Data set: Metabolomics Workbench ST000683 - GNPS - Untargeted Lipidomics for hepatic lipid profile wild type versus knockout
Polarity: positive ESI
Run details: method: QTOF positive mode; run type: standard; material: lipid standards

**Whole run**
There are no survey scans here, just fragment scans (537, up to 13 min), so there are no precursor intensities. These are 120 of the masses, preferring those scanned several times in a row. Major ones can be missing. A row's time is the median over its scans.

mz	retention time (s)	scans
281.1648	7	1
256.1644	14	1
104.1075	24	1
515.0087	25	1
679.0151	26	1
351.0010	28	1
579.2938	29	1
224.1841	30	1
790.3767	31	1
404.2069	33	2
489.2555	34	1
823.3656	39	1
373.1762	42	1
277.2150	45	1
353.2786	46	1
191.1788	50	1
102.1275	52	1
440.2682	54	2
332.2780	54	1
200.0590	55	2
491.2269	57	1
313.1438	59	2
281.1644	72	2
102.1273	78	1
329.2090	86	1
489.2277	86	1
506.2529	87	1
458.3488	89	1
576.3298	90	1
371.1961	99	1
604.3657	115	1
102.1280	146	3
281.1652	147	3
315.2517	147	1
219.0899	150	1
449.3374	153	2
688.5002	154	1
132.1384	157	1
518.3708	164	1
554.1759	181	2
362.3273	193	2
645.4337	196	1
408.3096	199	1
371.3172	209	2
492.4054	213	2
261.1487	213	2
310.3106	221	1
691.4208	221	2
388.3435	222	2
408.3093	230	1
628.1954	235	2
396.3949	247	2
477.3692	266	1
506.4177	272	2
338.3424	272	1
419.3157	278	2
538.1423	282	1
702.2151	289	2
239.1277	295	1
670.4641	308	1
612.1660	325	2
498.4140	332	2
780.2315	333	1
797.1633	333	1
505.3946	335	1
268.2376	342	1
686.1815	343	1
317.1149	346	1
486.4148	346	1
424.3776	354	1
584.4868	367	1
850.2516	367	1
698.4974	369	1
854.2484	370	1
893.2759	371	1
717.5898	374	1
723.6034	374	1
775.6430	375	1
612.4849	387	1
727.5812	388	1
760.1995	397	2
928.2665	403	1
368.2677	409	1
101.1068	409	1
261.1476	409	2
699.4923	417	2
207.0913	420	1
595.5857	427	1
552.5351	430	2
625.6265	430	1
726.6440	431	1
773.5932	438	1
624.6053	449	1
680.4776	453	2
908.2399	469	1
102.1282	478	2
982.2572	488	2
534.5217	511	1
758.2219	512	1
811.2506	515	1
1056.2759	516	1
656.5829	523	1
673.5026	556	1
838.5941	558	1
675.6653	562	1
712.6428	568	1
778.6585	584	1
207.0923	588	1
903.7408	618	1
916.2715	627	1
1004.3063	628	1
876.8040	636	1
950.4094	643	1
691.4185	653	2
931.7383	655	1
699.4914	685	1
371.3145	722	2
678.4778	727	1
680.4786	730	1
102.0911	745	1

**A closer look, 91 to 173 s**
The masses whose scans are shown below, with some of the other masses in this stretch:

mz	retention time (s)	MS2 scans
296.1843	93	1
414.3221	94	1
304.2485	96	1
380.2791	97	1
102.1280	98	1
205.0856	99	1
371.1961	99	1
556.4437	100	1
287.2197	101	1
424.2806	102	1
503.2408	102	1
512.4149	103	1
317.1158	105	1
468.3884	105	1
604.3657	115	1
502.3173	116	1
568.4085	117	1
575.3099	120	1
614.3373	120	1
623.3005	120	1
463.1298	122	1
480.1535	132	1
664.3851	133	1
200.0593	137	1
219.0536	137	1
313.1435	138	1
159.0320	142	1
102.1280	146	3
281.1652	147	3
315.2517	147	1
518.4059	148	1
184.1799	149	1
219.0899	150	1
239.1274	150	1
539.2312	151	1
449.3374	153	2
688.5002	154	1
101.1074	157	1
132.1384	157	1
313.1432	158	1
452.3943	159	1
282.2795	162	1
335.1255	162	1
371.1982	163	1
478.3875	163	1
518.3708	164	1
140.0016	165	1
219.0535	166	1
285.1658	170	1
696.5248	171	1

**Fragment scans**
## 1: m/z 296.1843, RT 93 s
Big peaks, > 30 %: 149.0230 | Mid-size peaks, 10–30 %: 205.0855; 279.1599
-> Likely Dibutyl phthalate, CCCCOC(=O)c1ccccc1C(=O)OCCCC or a close isomer (C16H22O4, [M+NH4]+). Confidence 0.90.
Assigned peaks: 279.1599 C16H23O4+ (NH3 lost); 149.0230 C8H5O3+
Possible structures for C16H22O4 [M+NH4]+ (probability): Dibutyl phthalate, CCCCOC(=O)c1ccccc1C(=O)OCCCC, p=0.45; Diisobutyl phthalate, CC(C)COC(=O)c1ccccc1C(=O)OCC(C)C, p=0.03; not listed, p=0.52

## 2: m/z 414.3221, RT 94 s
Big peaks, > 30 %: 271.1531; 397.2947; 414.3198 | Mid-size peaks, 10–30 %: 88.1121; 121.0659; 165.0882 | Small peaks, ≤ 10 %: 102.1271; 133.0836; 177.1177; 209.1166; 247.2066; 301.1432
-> C23H44NO5+; most likely C23H40O5 as [M+NH4]+. No structure assigned. This scan alone may not settle the call. Confidence 0.91.
Assigned peaks: 414.3198 precursor; 397.2947 C23H41O5+ (NH3 lost); 271.1531 C14H23O5+; 209.1166 C12H17O3+; 121.0659 C8H9O+
Possible structures for C23H40O5 [M+NH4]+ (probability): CCCCCCC(C)(C)c1ccc(OCCOCCOCCOCCO)cc1, p=0.37; nonoxynol 4, CCCCCCCCCc1ccc(OCCOCCOCCOCCO)cc1, p=0.09; not listed, p=0.54

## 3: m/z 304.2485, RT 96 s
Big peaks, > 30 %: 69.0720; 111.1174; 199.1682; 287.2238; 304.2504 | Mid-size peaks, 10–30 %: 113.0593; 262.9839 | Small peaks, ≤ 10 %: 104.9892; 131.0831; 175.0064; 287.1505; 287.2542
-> Precursor loses NH3 to 287.2238. Candidate ion formulas, none certain: C16H34NO4+, score 0.89. Assuming C16H34NO4+: peaks explained: 287.2238 C16H31O4+, 199.1682 C12H23O2+, 113.0593 C6H9O2+, 111.1174 C8H15+. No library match.

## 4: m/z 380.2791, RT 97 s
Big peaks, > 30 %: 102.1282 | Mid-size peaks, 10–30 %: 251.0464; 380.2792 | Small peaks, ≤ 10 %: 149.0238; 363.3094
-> Low-mass fragments fit 102.1282 C6H16N+. Candidate ion formulas, none certain: C22H38NO4+, score 0.35. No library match.

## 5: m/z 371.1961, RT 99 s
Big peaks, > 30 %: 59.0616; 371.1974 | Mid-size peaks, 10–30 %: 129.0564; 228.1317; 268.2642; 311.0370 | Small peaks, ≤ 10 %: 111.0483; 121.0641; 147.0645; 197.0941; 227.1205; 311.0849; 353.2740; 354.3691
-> Low-mass fragments fit 59.0616 C2H7N2+. Formula: undetermined. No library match.

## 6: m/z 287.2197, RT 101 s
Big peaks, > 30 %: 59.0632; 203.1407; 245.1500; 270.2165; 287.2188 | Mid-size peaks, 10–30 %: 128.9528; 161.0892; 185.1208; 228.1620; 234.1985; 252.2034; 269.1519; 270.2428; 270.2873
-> Formula: undetermined. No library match.

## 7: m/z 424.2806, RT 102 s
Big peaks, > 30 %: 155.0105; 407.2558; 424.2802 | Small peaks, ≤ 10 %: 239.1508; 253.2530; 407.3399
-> Precursor loses NH3 to 407.2558. Candidate ion formulas, none certain: C20H43NO6P+, score 0.60; C25H39NNaO3+, score 0.14. Assuming C20H43NO6P+: assigned product ions: 407.2558 C20H40O6P+, 253.2530 C17H33O+, 155.0105 C3H8O5P+. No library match.

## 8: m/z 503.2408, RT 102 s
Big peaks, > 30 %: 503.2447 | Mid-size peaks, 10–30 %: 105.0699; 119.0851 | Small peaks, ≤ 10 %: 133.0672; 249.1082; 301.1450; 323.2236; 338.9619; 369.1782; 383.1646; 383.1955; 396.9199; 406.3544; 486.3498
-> Low-mass fragments fit 105.0699 C8H9+. Formula: undetermined. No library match.

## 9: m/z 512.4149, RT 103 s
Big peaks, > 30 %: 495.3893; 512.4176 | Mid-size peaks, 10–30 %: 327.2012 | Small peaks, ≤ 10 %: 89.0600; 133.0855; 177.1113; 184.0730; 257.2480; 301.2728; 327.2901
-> C26H58NO8+; most likely C26H54O8 as [M+NH4]+. No structure assigned. Confidence 0.89. Likely class: Organooxygen compounds. This scan alone may not settle the call.
Assigned peaks: 512.4176 precursor; 495.3893 C26H55O8+ (NH3 lost); 327.2012 C14H31O8+; 257.2480 C16H33O2+; 177.1113 C8H17O4+; 133.0855 C6H13O3+; 89.0600 C4H9O2+
Possible structures for C26H54O8 [M+NH4]+ (probability): Dodecylheptaglycol, CCCCCCCCCCCCOCCOCCOCCOCCOCCOCCOCCO, p=0.16; CCCCCCCCCCC(C)OCCOCCOCCOCCOCCOCCOCCO (in silico), p=0.06; CCCCCCCC(CCCC)OCCOCCOCCOCCOCCOCCOCCO, p=0.05; not listed, p=0.73

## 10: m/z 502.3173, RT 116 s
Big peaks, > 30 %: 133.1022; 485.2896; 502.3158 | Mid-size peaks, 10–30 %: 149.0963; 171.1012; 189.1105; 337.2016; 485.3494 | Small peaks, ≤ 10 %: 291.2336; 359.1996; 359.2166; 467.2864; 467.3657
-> [M+NH4]+ of C29H40O6; best candidate, uncertain: CCCc1ccc(C2OC(C(O)CO)C3OC(c4ccc(CCC)cc4)OC(CCC)C3O2)cc1. Confidence 0.58.
Assigned peaks: 502.3158 precursor; 485.2896 C29H41O6+ (NH3 lost); 337.2016 C19H29O5+; 291.2336 C19H31O2+; 189.1105 C9H17O4+; 171.1012 C9H15O3+; 149.0963 C10H13O+; 133.1022 C10H13+
Possible structures for C29H40O6 [M+NH4]+ (probability): CCCc1ccc(C2OC(C(O)CO)C3OC(c4ccc(CCC)cc4)OC(CCC)C3O2)cc1, p=0.58; not listed, p=0.42

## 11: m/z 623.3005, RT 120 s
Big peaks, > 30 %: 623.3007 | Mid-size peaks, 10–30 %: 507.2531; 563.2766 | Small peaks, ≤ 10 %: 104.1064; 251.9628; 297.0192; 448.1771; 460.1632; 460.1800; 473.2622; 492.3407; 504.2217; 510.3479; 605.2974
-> Precursor loses C2H4O2 to 563.2766. Low-mass fragments fit 104.1064 C5H14NO+. Formula: undetermined. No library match.

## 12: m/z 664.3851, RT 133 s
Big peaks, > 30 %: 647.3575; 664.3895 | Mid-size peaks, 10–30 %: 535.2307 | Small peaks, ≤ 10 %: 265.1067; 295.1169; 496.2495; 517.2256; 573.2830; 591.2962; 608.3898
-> Precursor loses NH3 to 647.3575. Formula: undetermined. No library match.

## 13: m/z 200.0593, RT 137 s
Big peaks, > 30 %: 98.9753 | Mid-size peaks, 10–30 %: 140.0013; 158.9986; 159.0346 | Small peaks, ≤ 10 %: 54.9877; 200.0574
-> Probably not a sample metabolite as such: calcium adduct ion, CaC7H14NO3+. Confidence 0.58.

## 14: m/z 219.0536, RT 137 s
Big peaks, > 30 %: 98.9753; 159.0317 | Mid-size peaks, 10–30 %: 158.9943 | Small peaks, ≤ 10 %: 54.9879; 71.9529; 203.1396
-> Reads as metal adduct ion. Confidence 0.60.

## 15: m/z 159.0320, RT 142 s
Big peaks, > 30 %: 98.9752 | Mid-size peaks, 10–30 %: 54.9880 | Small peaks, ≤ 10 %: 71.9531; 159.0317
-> Reads as inorganic or metal-containing ion. Confidence 0.80.

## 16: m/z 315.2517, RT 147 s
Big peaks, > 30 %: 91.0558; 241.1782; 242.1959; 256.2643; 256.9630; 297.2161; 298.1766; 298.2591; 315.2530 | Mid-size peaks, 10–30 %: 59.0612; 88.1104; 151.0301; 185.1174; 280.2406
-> Tentative composition C18H35O4+. This spectrum alone may not be enough to confirm it.

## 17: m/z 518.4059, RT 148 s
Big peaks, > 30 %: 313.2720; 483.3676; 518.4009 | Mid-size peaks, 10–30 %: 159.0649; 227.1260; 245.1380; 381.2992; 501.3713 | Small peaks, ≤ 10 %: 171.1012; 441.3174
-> Tentative composition C28H56NO7+.
Assigned peaks: 518.4009 precursor; 483.3676 C28H51O6+ (H2O + NH3 lost); 441.3174 C25H45O6+; 313.2720 C19H37O3+; 245.1380 C12H21O5+; 227.1260 C12H19O4+; 171.1012 C9H15O3+; 159.0649 C7H11O4+

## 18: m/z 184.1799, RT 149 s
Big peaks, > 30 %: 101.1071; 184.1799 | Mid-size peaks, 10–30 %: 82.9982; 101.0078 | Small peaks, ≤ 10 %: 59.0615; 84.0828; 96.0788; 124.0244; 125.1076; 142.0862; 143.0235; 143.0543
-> Tentative composition C10H22N3+. This spectrum alone may not be enough to confirm it. Confidence 0.59.
Assigned peaks: 184.1799 precursor; 125.1076 C7H13N2+ (C3H9N lost); 101.1071 C5H13N2+ (C5H9N lost); 59.0615 C2H7N2+

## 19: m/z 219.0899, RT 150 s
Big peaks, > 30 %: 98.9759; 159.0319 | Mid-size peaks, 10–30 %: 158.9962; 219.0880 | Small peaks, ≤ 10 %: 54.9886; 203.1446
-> Reads as metal adduct ion. Confidence 0.71.

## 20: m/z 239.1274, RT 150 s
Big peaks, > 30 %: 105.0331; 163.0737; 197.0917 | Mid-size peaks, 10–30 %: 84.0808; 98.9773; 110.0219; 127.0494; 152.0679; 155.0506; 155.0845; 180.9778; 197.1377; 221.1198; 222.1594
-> Low-mass fragments fit 84.0808 C5H10N+. Formula: undetermined. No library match.

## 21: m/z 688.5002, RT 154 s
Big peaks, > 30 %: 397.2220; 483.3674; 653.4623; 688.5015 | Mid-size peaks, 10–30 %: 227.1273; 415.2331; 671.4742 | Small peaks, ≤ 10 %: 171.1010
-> Tentative composition C37H70NO10+.
Assigned peaks: 688.5015 precursor; 671.4742 C37H67O10+ (NH3 lost); 653.4623 C37H65O9+ (H2O + NH3 lost); 483.3674 C28H51O6+; 415.2331 C21H35O8+; 227.1273 C12H19O4+; 171.1010 C9H15O3+

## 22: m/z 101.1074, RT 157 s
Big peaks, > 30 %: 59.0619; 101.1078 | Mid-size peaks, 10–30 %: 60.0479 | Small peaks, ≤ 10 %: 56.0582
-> C5H13N2+; most likely C5H12N2 as [M+H]+. No structure assigned.

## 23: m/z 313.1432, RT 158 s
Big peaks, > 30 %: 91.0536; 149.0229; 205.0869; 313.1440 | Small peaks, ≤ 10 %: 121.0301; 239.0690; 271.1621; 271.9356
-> [M+H]+ of C19H20O4; a weak lead is Benzyl butyl phthalate, CCCCOC(=O)c1ccccc1C(=O)OCc1ccccc1 or something close to it. Confidence 0.53.
Assigned peaks: 313.1440 precursor; 239.0690 C15H11O3+ (C4H10O lost); 205.0869 C12H13O3+; 149.0229 C8H5O3+; 91.0536 C7H7+

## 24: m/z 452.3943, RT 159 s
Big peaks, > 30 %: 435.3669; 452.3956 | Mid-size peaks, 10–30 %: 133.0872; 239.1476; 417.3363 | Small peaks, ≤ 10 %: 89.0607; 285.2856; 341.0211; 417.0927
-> [M+NH4]+ of C24H50O6; a weak lead is CCCCCCCCCCCCCCOCCOCCOCCOCCOCCO or something close to it. This scan alone may not settle the call. Confidence 0.59.
Assigned peaks: 452.3956 precursor; 435.3669 C24H51O6+ (NH3 lost); 239.1476 C10H23O6+

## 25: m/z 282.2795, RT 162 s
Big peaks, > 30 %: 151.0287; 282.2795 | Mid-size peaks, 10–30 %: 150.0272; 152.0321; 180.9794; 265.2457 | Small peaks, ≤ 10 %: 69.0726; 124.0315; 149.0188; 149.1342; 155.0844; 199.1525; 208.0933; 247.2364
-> Tentative composition C18H36NO+. This scan alone may not settle the call.

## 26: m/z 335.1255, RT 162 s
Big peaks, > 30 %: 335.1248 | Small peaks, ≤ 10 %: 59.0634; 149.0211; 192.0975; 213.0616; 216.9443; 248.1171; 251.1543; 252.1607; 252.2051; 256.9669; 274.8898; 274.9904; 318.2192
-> Comes out with scan 23, and together they fit one molecule, C19H20O4, as [M+H]+ there and [M+Na]+ here. That would make the ion C19H20NaO4+.

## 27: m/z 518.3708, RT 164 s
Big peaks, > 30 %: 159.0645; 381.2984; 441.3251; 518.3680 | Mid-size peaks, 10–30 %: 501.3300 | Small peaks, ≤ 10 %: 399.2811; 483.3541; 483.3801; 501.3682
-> [M+NH4]+ of C27H48O8; a weak lead is 2,3-diacetyloxypropyl 12-acetyloxyoctadecanoate, CCCCCCC(CCCCCCCCCCC(=O)OCC(COC(C)=O)OC(C)=O)OC(C)=O or something close to it. Confidence 0.52.
Assigned peaks: 518.3680 precursor; 381.2984 C23H41O4+; 159.0645 C7H11O4+
Possible structures for C27H48O8 [M+NH4]+ (probability): 2,3-diacetyloxypropyl 12-acetyloxyoctadecanoate, CCCCCCC(CCCCCCCCCCC(=O)OCC(COC(C)=O)OC(C)=O)OC(C)=O, p=0.39; 1,3-diacetyloxypropan-2-yl 12-acetyloxyoctadecanoate, CCCCCCC(CCCCCCCCCCC(=O)OC(COC(C)=O)COC(C)=O)OC(C)=O, p=0.07; 2,3-diacetyloxypropyl 10-acetyloxyoctadecanoate, CCCCCCCCC(CCCCCCCCC(=O)OCC(COC(C)=O)OC(C)=O)OC(C)=O, p=0.04; not listed, p=0.50

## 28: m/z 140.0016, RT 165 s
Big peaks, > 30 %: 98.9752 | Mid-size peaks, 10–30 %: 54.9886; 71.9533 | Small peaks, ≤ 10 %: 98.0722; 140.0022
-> Reads as inorganic or metal-containing ion. Confidence 0.80.

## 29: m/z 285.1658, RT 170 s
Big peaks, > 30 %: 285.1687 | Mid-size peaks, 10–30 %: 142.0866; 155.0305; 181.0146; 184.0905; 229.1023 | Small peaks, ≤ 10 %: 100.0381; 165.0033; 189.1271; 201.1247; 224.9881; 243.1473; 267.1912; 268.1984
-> Precursor loses C4H8 to 229.1023. Formula: undetermined. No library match.

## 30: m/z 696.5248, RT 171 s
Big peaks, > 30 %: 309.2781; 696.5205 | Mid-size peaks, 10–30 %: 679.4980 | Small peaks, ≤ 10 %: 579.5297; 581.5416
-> [M+NH4]+ of C36H70O11; a weak lead is CCCCCCCCC=CCCCCCCCC(=O)OCCOCCOCCOCCOCCOCCOCCOCCOCCO or something close to it. Confidence 0.58.
Assigned peaks: 696.5205 precursor; 679.4980 C36H71O11+ (NH3 lost); 309.2781 C20H37O2+

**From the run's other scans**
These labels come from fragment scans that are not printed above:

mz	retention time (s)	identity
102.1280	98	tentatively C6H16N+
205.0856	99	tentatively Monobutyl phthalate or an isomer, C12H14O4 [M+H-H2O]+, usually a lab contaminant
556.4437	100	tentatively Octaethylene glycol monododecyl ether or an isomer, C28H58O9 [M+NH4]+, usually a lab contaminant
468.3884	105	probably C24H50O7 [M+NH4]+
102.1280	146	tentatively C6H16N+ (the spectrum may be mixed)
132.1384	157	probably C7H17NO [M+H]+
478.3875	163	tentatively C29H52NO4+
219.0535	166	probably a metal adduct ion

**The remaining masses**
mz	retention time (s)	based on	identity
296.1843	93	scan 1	likely Dibutyl phthalate or an isomer, C16H22O4 [M+NH4]+, usually a lab contaminant
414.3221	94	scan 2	probably C23H40O5 [M+NH4]+
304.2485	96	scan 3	no label
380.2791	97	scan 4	no label
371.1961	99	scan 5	no label
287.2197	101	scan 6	no label
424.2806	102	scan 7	no label
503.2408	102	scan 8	no label
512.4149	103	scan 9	probably C26H54O8 [M+NH4]+
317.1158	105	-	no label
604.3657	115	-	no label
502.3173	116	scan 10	tentatively CCCc1ccc(C2OC(C(O)CO)C3OC(c4ccc(CCC)cc4)OC(CCC)C3O2)cc1, C29H40O6 [M+NH4]+
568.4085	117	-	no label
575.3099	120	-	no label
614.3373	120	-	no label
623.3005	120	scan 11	no label
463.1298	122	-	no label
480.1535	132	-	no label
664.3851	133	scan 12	no label
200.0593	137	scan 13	probably a calcium adduct ion
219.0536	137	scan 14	probably a metal adduct ion
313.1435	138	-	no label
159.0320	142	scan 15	probably an inorganic or metal-containing ion
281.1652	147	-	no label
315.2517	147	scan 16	tentatively C18H35O4+
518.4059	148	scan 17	tentatively C28H56NO7+
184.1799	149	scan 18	tentatively C10H22N3+
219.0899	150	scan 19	probably a metal adduct ion
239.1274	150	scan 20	no label
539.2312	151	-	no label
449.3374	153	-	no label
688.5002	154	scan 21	tentatively C37H70NO10+
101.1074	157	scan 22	probably C5H12N2 [M+H]+
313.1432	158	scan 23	tentatively Benzyl butyl phthalate or an isomer, C19H20O4 [M+H]+, usually a lab contaminant
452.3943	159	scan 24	tentatively CCCCCCCCCCCCCCOCCOCCOCCOCCOCCO or an isomer, C24H50O6 [M+NH4]+, usually a lab contaminant
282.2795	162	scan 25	tentatively C18H36NO+
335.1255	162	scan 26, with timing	probably [M+Na]+ of the molecule that gives 313.1432 (tentatively Benzyl butyl phthalate or an isomer), usually a lab contaminant
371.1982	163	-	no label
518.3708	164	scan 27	tentatively 2,3-diacetyloxypropyl 12-acetyloxyoctadecanoate or an isomer, C27H48O8 [M+NH4]+
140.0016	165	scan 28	probably an inorganic or metal-containing ion
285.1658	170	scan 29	no label
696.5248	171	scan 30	tentatively CCCCCCCCC=CCCCCCCCC(=O)OCCOCCOCCOCCOCCOCCOCCOCCOCCO or an isomer, C36H70O11 [M+NH4]+, usually a lab contaminant

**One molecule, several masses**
- At 158 s, 2 masses probably come from one molecule, tentatively Benzyl butyl phthalate or an isomer (C19H20O4), usually a lab contaminant: 313.1432 [M+H]+ and 335.1255 [M+Na]+.